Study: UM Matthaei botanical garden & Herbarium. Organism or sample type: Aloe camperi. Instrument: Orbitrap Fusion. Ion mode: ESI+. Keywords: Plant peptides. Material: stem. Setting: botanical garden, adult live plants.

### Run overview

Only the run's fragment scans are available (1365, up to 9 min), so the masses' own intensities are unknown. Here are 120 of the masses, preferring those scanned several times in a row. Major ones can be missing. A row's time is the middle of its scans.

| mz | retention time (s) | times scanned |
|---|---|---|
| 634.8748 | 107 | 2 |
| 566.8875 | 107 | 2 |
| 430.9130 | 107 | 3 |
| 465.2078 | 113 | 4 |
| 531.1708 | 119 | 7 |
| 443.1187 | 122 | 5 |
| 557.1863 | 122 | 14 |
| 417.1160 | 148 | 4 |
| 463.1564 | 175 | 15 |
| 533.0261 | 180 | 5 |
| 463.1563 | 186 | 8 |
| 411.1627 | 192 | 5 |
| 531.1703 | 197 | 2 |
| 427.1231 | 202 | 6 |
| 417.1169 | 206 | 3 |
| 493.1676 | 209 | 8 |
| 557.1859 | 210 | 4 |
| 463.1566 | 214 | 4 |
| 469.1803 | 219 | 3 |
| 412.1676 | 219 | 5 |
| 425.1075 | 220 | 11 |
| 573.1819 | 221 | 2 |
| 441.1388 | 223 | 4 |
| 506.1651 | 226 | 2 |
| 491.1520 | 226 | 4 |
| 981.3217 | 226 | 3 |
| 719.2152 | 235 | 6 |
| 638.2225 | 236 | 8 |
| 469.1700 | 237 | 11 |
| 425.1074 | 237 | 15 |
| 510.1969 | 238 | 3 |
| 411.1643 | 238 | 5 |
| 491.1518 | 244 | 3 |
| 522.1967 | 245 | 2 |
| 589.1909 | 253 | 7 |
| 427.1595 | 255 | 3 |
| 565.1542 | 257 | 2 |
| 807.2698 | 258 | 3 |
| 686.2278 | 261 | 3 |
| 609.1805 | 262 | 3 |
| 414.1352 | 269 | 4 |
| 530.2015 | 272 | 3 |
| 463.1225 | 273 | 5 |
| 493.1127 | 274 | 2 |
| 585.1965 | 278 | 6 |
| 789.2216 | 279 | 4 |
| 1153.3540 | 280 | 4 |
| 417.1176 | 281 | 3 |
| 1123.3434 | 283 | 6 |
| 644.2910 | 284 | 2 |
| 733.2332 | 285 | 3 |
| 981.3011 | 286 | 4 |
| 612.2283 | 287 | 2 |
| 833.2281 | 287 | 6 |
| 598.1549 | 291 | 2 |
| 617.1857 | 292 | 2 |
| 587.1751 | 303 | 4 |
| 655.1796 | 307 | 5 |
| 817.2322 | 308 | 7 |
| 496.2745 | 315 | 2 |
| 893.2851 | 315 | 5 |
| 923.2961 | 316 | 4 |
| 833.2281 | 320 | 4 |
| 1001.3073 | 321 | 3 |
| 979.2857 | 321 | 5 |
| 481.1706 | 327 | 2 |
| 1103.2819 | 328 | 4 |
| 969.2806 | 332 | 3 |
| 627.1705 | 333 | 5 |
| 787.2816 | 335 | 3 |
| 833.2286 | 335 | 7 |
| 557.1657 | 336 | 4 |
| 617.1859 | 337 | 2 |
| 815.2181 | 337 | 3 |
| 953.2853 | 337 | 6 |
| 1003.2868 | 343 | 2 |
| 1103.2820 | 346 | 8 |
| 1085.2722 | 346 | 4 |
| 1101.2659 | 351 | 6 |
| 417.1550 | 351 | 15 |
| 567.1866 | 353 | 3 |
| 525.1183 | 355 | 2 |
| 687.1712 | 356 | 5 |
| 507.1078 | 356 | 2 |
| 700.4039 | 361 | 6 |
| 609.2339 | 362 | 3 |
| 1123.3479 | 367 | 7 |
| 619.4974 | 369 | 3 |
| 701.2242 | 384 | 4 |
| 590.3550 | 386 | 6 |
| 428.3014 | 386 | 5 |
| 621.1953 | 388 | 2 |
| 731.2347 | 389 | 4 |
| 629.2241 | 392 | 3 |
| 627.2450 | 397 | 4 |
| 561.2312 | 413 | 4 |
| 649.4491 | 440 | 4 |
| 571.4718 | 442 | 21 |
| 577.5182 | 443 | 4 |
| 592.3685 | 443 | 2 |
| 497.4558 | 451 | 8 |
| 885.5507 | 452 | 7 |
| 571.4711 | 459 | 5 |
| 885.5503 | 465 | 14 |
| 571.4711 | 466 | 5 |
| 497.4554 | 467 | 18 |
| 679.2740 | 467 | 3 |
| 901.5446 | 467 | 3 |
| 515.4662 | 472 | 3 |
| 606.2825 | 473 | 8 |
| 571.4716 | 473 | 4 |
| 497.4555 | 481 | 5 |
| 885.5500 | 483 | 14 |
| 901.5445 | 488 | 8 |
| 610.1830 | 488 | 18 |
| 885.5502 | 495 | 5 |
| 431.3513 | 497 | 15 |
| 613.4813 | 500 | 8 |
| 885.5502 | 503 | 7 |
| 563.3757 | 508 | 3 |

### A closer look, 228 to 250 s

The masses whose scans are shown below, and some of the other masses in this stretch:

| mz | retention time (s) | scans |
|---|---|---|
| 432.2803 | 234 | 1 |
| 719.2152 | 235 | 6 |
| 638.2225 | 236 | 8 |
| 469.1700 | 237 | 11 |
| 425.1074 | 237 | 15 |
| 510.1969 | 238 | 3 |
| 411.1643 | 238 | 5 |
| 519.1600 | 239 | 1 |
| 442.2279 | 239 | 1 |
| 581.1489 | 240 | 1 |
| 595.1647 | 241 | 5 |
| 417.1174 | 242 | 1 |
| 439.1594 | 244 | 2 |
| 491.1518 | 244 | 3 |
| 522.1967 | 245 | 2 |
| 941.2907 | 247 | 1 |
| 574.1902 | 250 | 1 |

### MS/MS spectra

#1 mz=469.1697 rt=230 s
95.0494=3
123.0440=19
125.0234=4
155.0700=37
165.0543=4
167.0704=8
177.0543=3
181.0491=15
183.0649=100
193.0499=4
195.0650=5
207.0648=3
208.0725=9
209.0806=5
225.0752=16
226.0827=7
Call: Composition C22H29O11+; not identified further. Confidence 0.98.
Peak assignments:
- 225.0752 = C11H13O5+
- 209.0806 = C11H13O4+
- 195.0650 = C10H11O4+
- 183.0649 = C9H11O4+
- 181.0491 = C9H9O4+
- 167.0704 = C9H11O3+
- 155.0700 = C8H11O3+
- 123.0440 = C7H7O2+

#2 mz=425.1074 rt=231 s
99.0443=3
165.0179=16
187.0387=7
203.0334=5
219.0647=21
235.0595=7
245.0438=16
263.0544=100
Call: Ion formula probably C17H22NaO11+. This scan alone may not settle the call. Confidence 0.64.
Peak assignments:
- 263.0544 = C13H11O6+
- 235.0595 = C12H11O5+ (C5H11NaO6 lost)
- 219.0647 = C12H11O4+
- 203.0334 = C11H7O4+
- 187.0387 = C11H7O3+
- 165.0179 = C8H5O4+

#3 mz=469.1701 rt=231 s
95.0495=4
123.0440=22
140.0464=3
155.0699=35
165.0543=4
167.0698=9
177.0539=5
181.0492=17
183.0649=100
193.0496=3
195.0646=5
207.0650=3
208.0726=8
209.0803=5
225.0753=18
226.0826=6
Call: Composition C22H29O11+; not identified further. Confidence 0.98.
Peak assignments:
- 225.0753 = C11H13O5+
- 209.0803 = C11H13O4+
- 195.0646 = C10H11O4+
- 183.0649 = C9H11O4+
- 181.0492 = C9H9O4+
- 177.0539 = C10H9O3+
- 167.0698 = C9H11O3+
- 155.0699 = C8H11O3+
- 123.0440 = C7H7O2+

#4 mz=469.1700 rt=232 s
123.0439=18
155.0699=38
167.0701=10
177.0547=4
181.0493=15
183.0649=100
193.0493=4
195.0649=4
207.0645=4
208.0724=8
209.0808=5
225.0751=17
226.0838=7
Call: Composition C22H29O11+; not identified further. Confidence 0.98.
Peak assignments:
- 225.0751 = C11H13O5+
- 209.0808 = C11H13O4+
- 207.0645 = C11H11O4+
- 195.0649 = C10H11O4+
- 183.0649 = C9H11O4+
- 181.0493 = C9H9O4+
- 167.0701 = C9H11O3+
- 155.0699 = C8H11O3+
- 123.0439 = C7H7O2+

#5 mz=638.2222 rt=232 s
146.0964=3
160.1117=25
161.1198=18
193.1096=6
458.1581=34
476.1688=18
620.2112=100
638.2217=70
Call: C33H36NO12+; most likely C33H35NO12 as [M+H]+. No structure assigned. Confidence 0.94.
Peak assignments:
- 638.2217 = precursor
- 620.2112 = C33H34NO11+ (H2O lost)
- 161.1198 = C11H15N+•
- 160.1117 = C11H14N+

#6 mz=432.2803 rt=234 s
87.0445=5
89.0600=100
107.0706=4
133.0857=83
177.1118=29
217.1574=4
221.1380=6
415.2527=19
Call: [M+NH4]+ of C18H38O10, probably Nonaethylene glycol, OCCOCCOCCOCCOCCOCCOCCOCCOCCO. Confidence 0.88. Class: Organooxygen compounds.
Peak assignments:
- 415.2527 = C18H39O10+ (NH3 lost)
- 221.1380 = C10H21O5+
- 177.1118 = C8H17O4+
- 133.0857 = C6H13O3+
- 89.0600 = C4H9O2+
- 87.0445 = C4H7O2+
Candidates for C18H38O10 [M+NH4]+, with the chance of each:
- Nonaethylene glycol, OCCOCCOCCOCCOCCOCCOCCOCCOCCO (88%)
- something else (12%)

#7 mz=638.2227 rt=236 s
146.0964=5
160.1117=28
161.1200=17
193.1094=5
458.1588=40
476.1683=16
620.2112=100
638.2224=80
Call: C33H36NO12+; most likely C33H35NO12 as [M+H]+. No structure assigned. Confidence 0.94.
Peak assignments:
- 638.2224 = precursor
- 620.2112 = C33H34NO11+ (H2O lost)
- 458.1588 = C27H24NO6+ (C6H12O6 lost)
- 161.1200 = C11H15N+•
- 160.1117 = C11H14N+
- 146.0964 = C10H12N+

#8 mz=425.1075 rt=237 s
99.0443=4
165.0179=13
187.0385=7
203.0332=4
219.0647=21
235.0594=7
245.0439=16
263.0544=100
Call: Ion formula probably C17H22NaO11+. This scan alone may not settle the call. Confidence 0.70.
Peak assignments:
- 263.0544 = C13H11O6+
- 235.0594 = C12H11O5+ (C5H11NaO6 lost)
- 219.0647 = C12H11O4+
- 203.0332 = C11H7O4+
- 187.0385 = C11H7O3+
- 165.0179 = C8H5O4+

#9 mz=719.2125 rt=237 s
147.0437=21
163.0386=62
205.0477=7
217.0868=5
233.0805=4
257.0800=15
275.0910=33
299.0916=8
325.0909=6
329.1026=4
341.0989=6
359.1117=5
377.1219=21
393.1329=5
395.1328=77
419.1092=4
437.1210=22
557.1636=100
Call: Ion formula probably C32H40NaO17+. Confidence 0.51.
Peak assignments:
- 557.1636 = C26H30NaO12+ (C6H10O5 lost)
- 437.1210 = C22H22NaO8+
- 419.1092 = C22H20NaO7+
- 341.0989 = C17H18NaO6+
- 329.1026 = C18H17O6+
- 299.0916 = C17H15O5+
- 275.0910 = C15H15O5+
- 217.0868 = C13H13O3+
- 205.0477 = C9H10NaO4+
- 163.0386 = C9H7O3+
- 147.0437 = C9H7O2+

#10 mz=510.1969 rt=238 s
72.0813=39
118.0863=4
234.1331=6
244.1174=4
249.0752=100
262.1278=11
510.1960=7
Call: Ion formula probably C24H32NO11+. Confidence 0.86.
Peak assignments:
- 510.1960 = precursor
- 262.1278 = C11H20NO6+
- 249.0752 = C13H13O5+
- 244.1174 = C11H18NO5+
- 234.1331 = C10H20NO5+
- 118.0863 = C5H12NO2+
- 72.0813 = C4H10N+

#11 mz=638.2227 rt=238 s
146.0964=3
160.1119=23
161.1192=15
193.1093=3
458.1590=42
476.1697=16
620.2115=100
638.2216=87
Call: C33H36NO12+; most likely C33H35NO12 as [M+H]+. No structure assigned. Confidence 0.94. Class: Flavonoids.
Peak assignments:
- 638.2216 = precursor
- 620.2115 = C33H34NO11+ (H2O lost)
- 476.1697 = C27H26NO7+ (C6H10O5 lost)
- 458.1590 = C27H24NO6+ (C6H12O6 lost)
- 161.1192 = C11H15N+•
- 160.1119 = C11H14N+

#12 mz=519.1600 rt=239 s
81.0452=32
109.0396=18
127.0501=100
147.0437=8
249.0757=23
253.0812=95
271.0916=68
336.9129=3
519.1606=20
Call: Candidate ion formulas, none certain: C18H28N6O10P+ 0.18; C24H27N2O11+ 0.13. Low-mass fragments fit 127.0501 C5H7N2O2+, 109.0396 C5H5N2O+, 81.0452 C4H5N2+.

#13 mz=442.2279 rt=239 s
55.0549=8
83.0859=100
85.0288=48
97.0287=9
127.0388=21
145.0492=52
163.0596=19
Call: C18H36NO11+; most likely C18H32O11 as [M+NH4]+. No structure assigned. Confidence 0.95. Class: Fatty Acyls.
Peak assignments:
- 163.0596 = C6H11O5+
- 145.0492 = C6H9O4+
- 127.0388 = C6H7O3+
- 97.0287 = C5H5O2+
- 85.0288 = C4H5O2+
- 83.0859 = C6H11+
- 55.0549 = C4H7+

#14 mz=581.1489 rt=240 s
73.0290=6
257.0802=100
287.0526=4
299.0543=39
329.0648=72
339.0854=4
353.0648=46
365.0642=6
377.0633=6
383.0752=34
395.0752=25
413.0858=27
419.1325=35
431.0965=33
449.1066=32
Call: Composition C26H29O15+; not identified further. Confidence 1.00. Class: Flavonoids.
Peak assignments:
- 449.1066 = C21H21O11+ (C5H8O4 lost)
- 431.0965 = C21H19O10+ (C5H10O5 lost)
- 419.1325 = C21H23O9+ (C5H6O6 lost)
- 413.0858 = C21H17O9+ (C5H12O6 lost)
- 383.0752 = C20H15O8+ (C6H14O7 lost)
- 353.0648 = C19H13O7+
- 339.0854 = C19H15O6+
- 329.0648 = C17H13O7+
- 299.0543 = C16H11O6+
- 257.0802 = C15H13O4+
- 73.0290 = C3H5O2+

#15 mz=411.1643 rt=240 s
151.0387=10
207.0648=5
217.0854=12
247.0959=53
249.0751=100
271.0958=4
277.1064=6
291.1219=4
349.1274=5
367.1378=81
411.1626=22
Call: Ion formula probably C18H28NaO9+. This scan alone may not settle the call.

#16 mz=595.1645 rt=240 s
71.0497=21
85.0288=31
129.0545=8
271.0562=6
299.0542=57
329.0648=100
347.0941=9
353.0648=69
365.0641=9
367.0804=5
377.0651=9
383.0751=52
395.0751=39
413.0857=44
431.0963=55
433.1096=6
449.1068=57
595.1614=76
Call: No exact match. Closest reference: isovitexin 2''-O-rhamnoside, CC1OC(OC2C(c3c(O)cc4oc(-c5ccc(O)cc5)cc(=O)c4c3O)OC(CO)C(O)C2O)C(O)C(O)C1O ([M+H]+ 579.1708), shifted by +15.9949 (+O). Ion C27H31O15+, neutral C27H30O15. Likely change: an extra oxygen (hydroxylated or oxidized form). The formula is firmer than the structure.
Peak assignments:
- 595.1614 = precursor
- 449.1068 = C21H21O11+ (C6H10O4 lost)
- 431.0963 = C21H19O10+ (C6H12O5 lost)
- 413.0857 = C21H17O9+ (C6H14O6 lost)
- 383.0751 = C20H15O8+
- 367.0804 = C20H15O7+
- 353.0648 = C19H13O7+
- 329.0648 = C17H13O7+
- 299.0542 = C16H11O6+
- 129.0545 = C6H9O3+
- 85.0288 = C4H5O2+
- 71.0497 = C4H7O+

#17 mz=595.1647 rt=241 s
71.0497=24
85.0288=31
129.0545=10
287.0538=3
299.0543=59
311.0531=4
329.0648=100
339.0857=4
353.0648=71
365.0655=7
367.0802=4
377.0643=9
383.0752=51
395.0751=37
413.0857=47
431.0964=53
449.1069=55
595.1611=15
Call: Composition C27H31O15+; not identified further. Confidence 1.00.
Peak assignments:
- 595.1611 = precursor
- 449.1069 = C21H21O11+ (C6H10O4 lost)
- 431.0964 = C21H19O10+ (C6H12O5 lost)
- 413.0857 = C21H17O9+ (C6H14O6 lost)
- 383.0752 = C20H15O8+
- 353.0648 = C19H13O7+
- 339.0857 = C19H15O6+
- 329.0648 = C17H13O7+
- 299.0543 = C16H11O6+
- 129.0545 = C6H9O3+
- 85.0288 = C4H5O2+
- 71.0497 = C4H7O+

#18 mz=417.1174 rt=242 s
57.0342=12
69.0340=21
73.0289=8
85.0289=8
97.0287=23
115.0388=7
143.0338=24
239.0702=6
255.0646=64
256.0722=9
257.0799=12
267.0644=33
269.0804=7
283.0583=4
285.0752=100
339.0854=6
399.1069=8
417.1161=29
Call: C21H21O9+; most likely C21H20O9 as [M+H]+. No structure assigned. Confidence 0.77.
Peak assignments:
- 417.1161 = precursor
- 399.1069 = C21H19O8+ (H2O lost)
- 339.0854 = C19H15O6+ (C2H6O3 lost)
- 285.0752 = C16H13O5+ (C5H8O4 lost)
- 269.0804 = C16H13O4+ (C5H8O5 lost)
- 267.0644 = C16H11O4+ (C5H10O5 lost)
- 257.0799 = C15H13O4+ (C6H8O5 lost)
- 255.0646 = C15H11O4+ (C6H10O5 lost)
- 239.0702 = C15H11O3+ (C6H10O6 lost)
- 143.0338 = C6H7O4+
- 115.0388 = C5H7O3+
- 97.0287 = C5H5O2+
- 85.0289 = C4H5O2+
- 73.0289 = C3H5O2+
- 69.0340 = C4H5O+
- 57.0342 = C3H5O+

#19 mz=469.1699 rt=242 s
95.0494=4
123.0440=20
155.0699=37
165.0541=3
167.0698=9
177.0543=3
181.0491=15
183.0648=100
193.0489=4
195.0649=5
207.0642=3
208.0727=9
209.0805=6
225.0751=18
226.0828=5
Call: Composition C22H29O11+; not identified further. Confidence 0.98.
Peak assignments:
- 225.0751 = C11H13O5+
- 209.0805 = C11H13O4+
- 195.0649 = C10H11O4+
- 183.0648 = C9H11O4+
- 181.0491 = C9H9O4+
- 167.0698 = C9H11O3+
- 155.0699 = C8H11O3+
- 123.0440 = C7H7O2+
- 95.0494 = C6H7O+

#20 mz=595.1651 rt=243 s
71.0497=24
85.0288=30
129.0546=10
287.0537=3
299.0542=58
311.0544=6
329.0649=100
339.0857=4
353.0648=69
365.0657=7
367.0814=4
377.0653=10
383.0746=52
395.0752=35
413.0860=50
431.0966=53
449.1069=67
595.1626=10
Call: Composition C27H31O15+; not identified further. Confidence 1.00.
Peak assignments:
- 595.1626 = precursor
- 449.1069 = C21H21O11+ (C6H10O4 lost)
- 431.0966 = C21H19O10+ (C6H12O5 lost)
- 413.0860 = C21H17O9+ (C6H14O6 lost)
- 383.0746 = C20H15O8+
- 367.0814 = C20H15O7+
- 353.0648 = C19H13O7+
- 329.0649 = C17H13O7+
- 311.0544 = C17H11O6+
- 299.0542 = C16H11O6+
- 129.0546 = C6H9O3+
- 85.0288 = C4H5O2+
- 71.0497 = C4H7O+

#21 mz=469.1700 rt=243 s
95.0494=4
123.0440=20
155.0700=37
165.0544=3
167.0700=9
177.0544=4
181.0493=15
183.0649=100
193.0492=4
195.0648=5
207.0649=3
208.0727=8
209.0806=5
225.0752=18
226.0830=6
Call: Composition C22H29O11+; not identified further. Confidence 0.98.
Peak assignments:
- 225.0752 = C11H13O5+
- 209.0806 = C11H13O4+
- 195.0648 = C10H11O4+
- 183.0649 = C9H11O4+
- 181.0493 = C9H9O4+
- 167.0700 = C9H11O3+
- 155.0700 = C8H11O3+
- 123.0440 = C7H7O2+

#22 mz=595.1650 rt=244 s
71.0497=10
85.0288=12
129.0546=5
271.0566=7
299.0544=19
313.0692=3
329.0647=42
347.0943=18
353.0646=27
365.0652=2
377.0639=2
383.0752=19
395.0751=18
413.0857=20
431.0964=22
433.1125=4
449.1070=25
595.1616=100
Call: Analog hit: isovitexin 2''-O-rhamnoside | CC1OC(OC2C(c3c(O)cc4oc(-c5ccc(O)cc5)cc(=O)c4c3O)OC(CO)C(O)C2O)C(O)C(O)C1O | [M+H]+ | delta +15.9949 | +O. Ion C27H31O15+, neutral C27H30O15. Most simply an extra oxygen (hydroxylated or oxidized form), position undetermined. Treat the relationship as a lead only.
Peak assignments:
- 595.1616 = precursor
- 449.1070 = C21H21O11+ (C6H10O4 lost)
- 433.1125 = C21H21O10+ (C6H10O5 lost)
- 431.0964 = C21H19O10+ (C6H12O5 lost)
- 413.0857 = C21H17O9+ (C6H14O6 lost)
- 383.0752 = C20H15O8+
- 353.0646 = C19H13O7+
- 329.0647 = C17H13O7+
- 299.0544 = C16H11O6+
- 129.0546 = C6H9O3+
- 85.0288 = C4H5O2+
- 71.0497 = C4H7O+

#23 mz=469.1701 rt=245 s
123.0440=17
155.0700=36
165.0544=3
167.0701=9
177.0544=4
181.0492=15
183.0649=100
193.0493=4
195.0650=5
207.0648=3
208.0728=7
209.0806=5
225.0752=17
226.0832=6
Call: Composition C22H29O11+; not identified further. Confidence 0.98.
Peak assignments:
- 225.0752 = C11H13O5+
- 209.0806 = C11H13O4+
- 195.0650 = C10H11O4+
- 193.0493 = C10H9O4+
- 183.0649 = C9H11O4+
- 181.0492 = C9H9O4+
- 167.0701 = C9H11O3+
- 155.0700 = C8H11O3+
- 123.0440 = C7H7O2+

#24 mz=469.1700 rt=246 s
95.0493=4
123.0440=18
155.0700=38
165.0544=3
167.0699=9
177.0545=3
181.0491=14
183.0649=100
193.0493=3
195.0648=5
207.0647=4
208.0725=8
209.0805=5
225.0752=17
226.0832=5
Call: Composition C22H29O11+; not identified further. Confidence 0.98.
Peak assignments:
- 225.0752 = C11H13O5+
- 209.0805 = C11H13O4+
- 195.0648 = C10H11O4+
- 183.0649 = C9H11O4+
- 181.0491 = C9H9O4+
- 167.0699 = C9H11O3+
- 155.0700 = C8H11O3+
- 123.0440 = C7H7O2+

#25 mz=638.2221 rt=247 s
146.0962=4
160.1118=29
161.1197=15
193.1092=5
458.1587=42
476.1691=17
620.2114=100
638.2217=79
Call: C33H36NO12+; most likely C33H35NO12 as [M+H]+. No structure assigned. Confidence 0.94. Class: Flavonoids.
Peak assignments:
- 638.2217 = precursor
- 620.2114 = C33H34NO11+ (H2O lost)
- 476.1691 = C27H26NO7+ (C6H10O5 lost)
- 458.1587 = C27H24NO6+ (C6H12O6 lost)
- 161.1197 = C11H15N+•
- 160.1118 = C11H14N+
- 146.0962 = C10H12N+

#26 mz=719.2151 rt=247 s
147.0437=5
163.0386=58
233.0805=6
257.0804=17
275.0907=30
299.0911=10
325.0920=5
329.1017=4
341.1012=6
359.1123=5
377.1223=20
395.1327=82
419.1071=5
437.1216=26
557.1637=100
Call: Ion formula probably C32H40NaO17+. Confidence 0.51.
Peak assignments:
- 557.1637 = C26H30NaO12+ (C6H10O5 lost)
- 329.1017 = C18H17O6+
- 325.0920 = C15H17O8+
- 299.0911 = C17H15O5+
- 257.0804 = C15H13O4+
- 233.0805 = C13H13O4+
- 163.0386 = C9H7O3+
- 147.0437 = C9H7O2+

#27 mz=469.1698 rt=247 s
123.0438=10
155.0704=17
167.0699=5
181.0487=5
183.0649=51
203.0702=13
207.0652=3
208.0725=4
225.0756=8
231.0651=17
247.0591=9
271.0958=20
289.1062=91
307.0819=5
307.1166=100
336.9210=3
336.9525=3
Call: C22H29O11+; most likely C22H28O11 as [M+H]+. No structure assigned. Confidence 0.72.
Peak assignments:
- 307.1166 = C16H19O6+ (C6H10O5 lost)
- 307.0819 = C15H15O7+ (C7H14O4 lost)
- 289.1062 = C16H17O5+ (C6H12O6 lost)
- 271.0958 = C16H15O4+ (C6H14O7 lost)
- 247.0591 = C13H11O5+
- 231.0651 = C13H11O4+
- 225.0756 = C11H13O5+
- 203.0702 = C12H11O3+
- 183.0649 = C9H11O4+
- 181.0487 = C9H9O4+
- 167.0699 = C9H11O3+
- 155.0704 = C8H11O3+
- 123.0438 = C7H7O2+
Candidates for C22H28O11 [M+H]+, with the chance of each:
- Prim-O-glucosylcimifugin, COc1c2c(cc3oc(COC4OC(CO)C(O)C(O)C4O)cc(=O)c13)OC(C(C)(C)O)C2 (14%)
- COc1c2c(cc3oc(CO)cc(=O)c13)OC(C(C)(C)OC1OC(CO)C(O)C(O)C1O)C2 (9%)
- something else (77%)

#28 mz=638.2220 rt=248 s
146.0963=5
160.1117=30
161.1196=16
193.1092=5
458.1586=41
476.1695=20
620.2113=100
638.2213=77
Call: C33H36NO12+; most likely C33H35NO12 as [M+H]+. No structure assigned. Confidence 0.94. Class: Flavonoids.
Peak assignments:
- 638.2213 = precursor
- 620.2113 = C33H34NO11+ (H2O lost)
- 476.1695 = C27H26NO7+ (C6H10O5 lost)
- 458.1586 = C27H24NO6+ (C6H12O6 lost)
- 161.1196 = C11H15N+•
- 160.1117 = C11H14N+
- 146.0963 = C10H12N+

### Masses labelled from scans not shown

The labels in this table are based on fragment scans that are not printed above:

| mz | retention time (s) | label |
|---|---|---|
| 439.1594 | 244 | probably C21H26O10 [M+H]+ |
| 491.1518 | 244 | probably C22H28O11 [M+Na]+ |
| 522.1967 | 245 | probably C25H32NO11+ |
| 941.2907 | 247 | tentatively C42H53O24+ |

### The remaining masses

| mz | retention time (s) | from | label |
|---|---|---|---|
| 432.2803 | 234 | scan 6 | likely Nonaethylene glycol, C18H38O10 [M+NH4]+, usually a lab contaminant |
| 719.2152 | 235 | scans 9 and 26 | tentatively C32H40NaO17+ |
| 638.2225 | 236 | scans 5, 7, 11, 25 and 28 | probably C33H35NO12 [M+H]+ |
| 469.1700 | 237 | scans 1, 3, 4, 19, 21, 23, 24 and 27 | probably C22H28O11 [M+H]+ |
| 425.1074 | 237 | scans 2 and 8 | tentatively C17H22NaO11+ |
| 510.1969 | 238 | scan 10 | tentatively C24H32NO11+ |
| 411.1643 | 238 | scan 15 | tentatively C18H28NaO9+ |
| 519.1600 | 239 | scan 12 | unknown |
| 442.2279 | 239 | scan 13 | probably C18H32O11 [M+NH4]+ |
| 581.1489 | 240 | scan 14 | C26H29O15+ |
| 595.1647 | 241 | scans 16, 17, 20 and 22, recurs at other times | probably C27H30O15 [M+H]+ (perhaps background, or a peak's tail) |
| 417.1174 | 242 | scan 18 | probably C21H20O9 [M+H]+ |
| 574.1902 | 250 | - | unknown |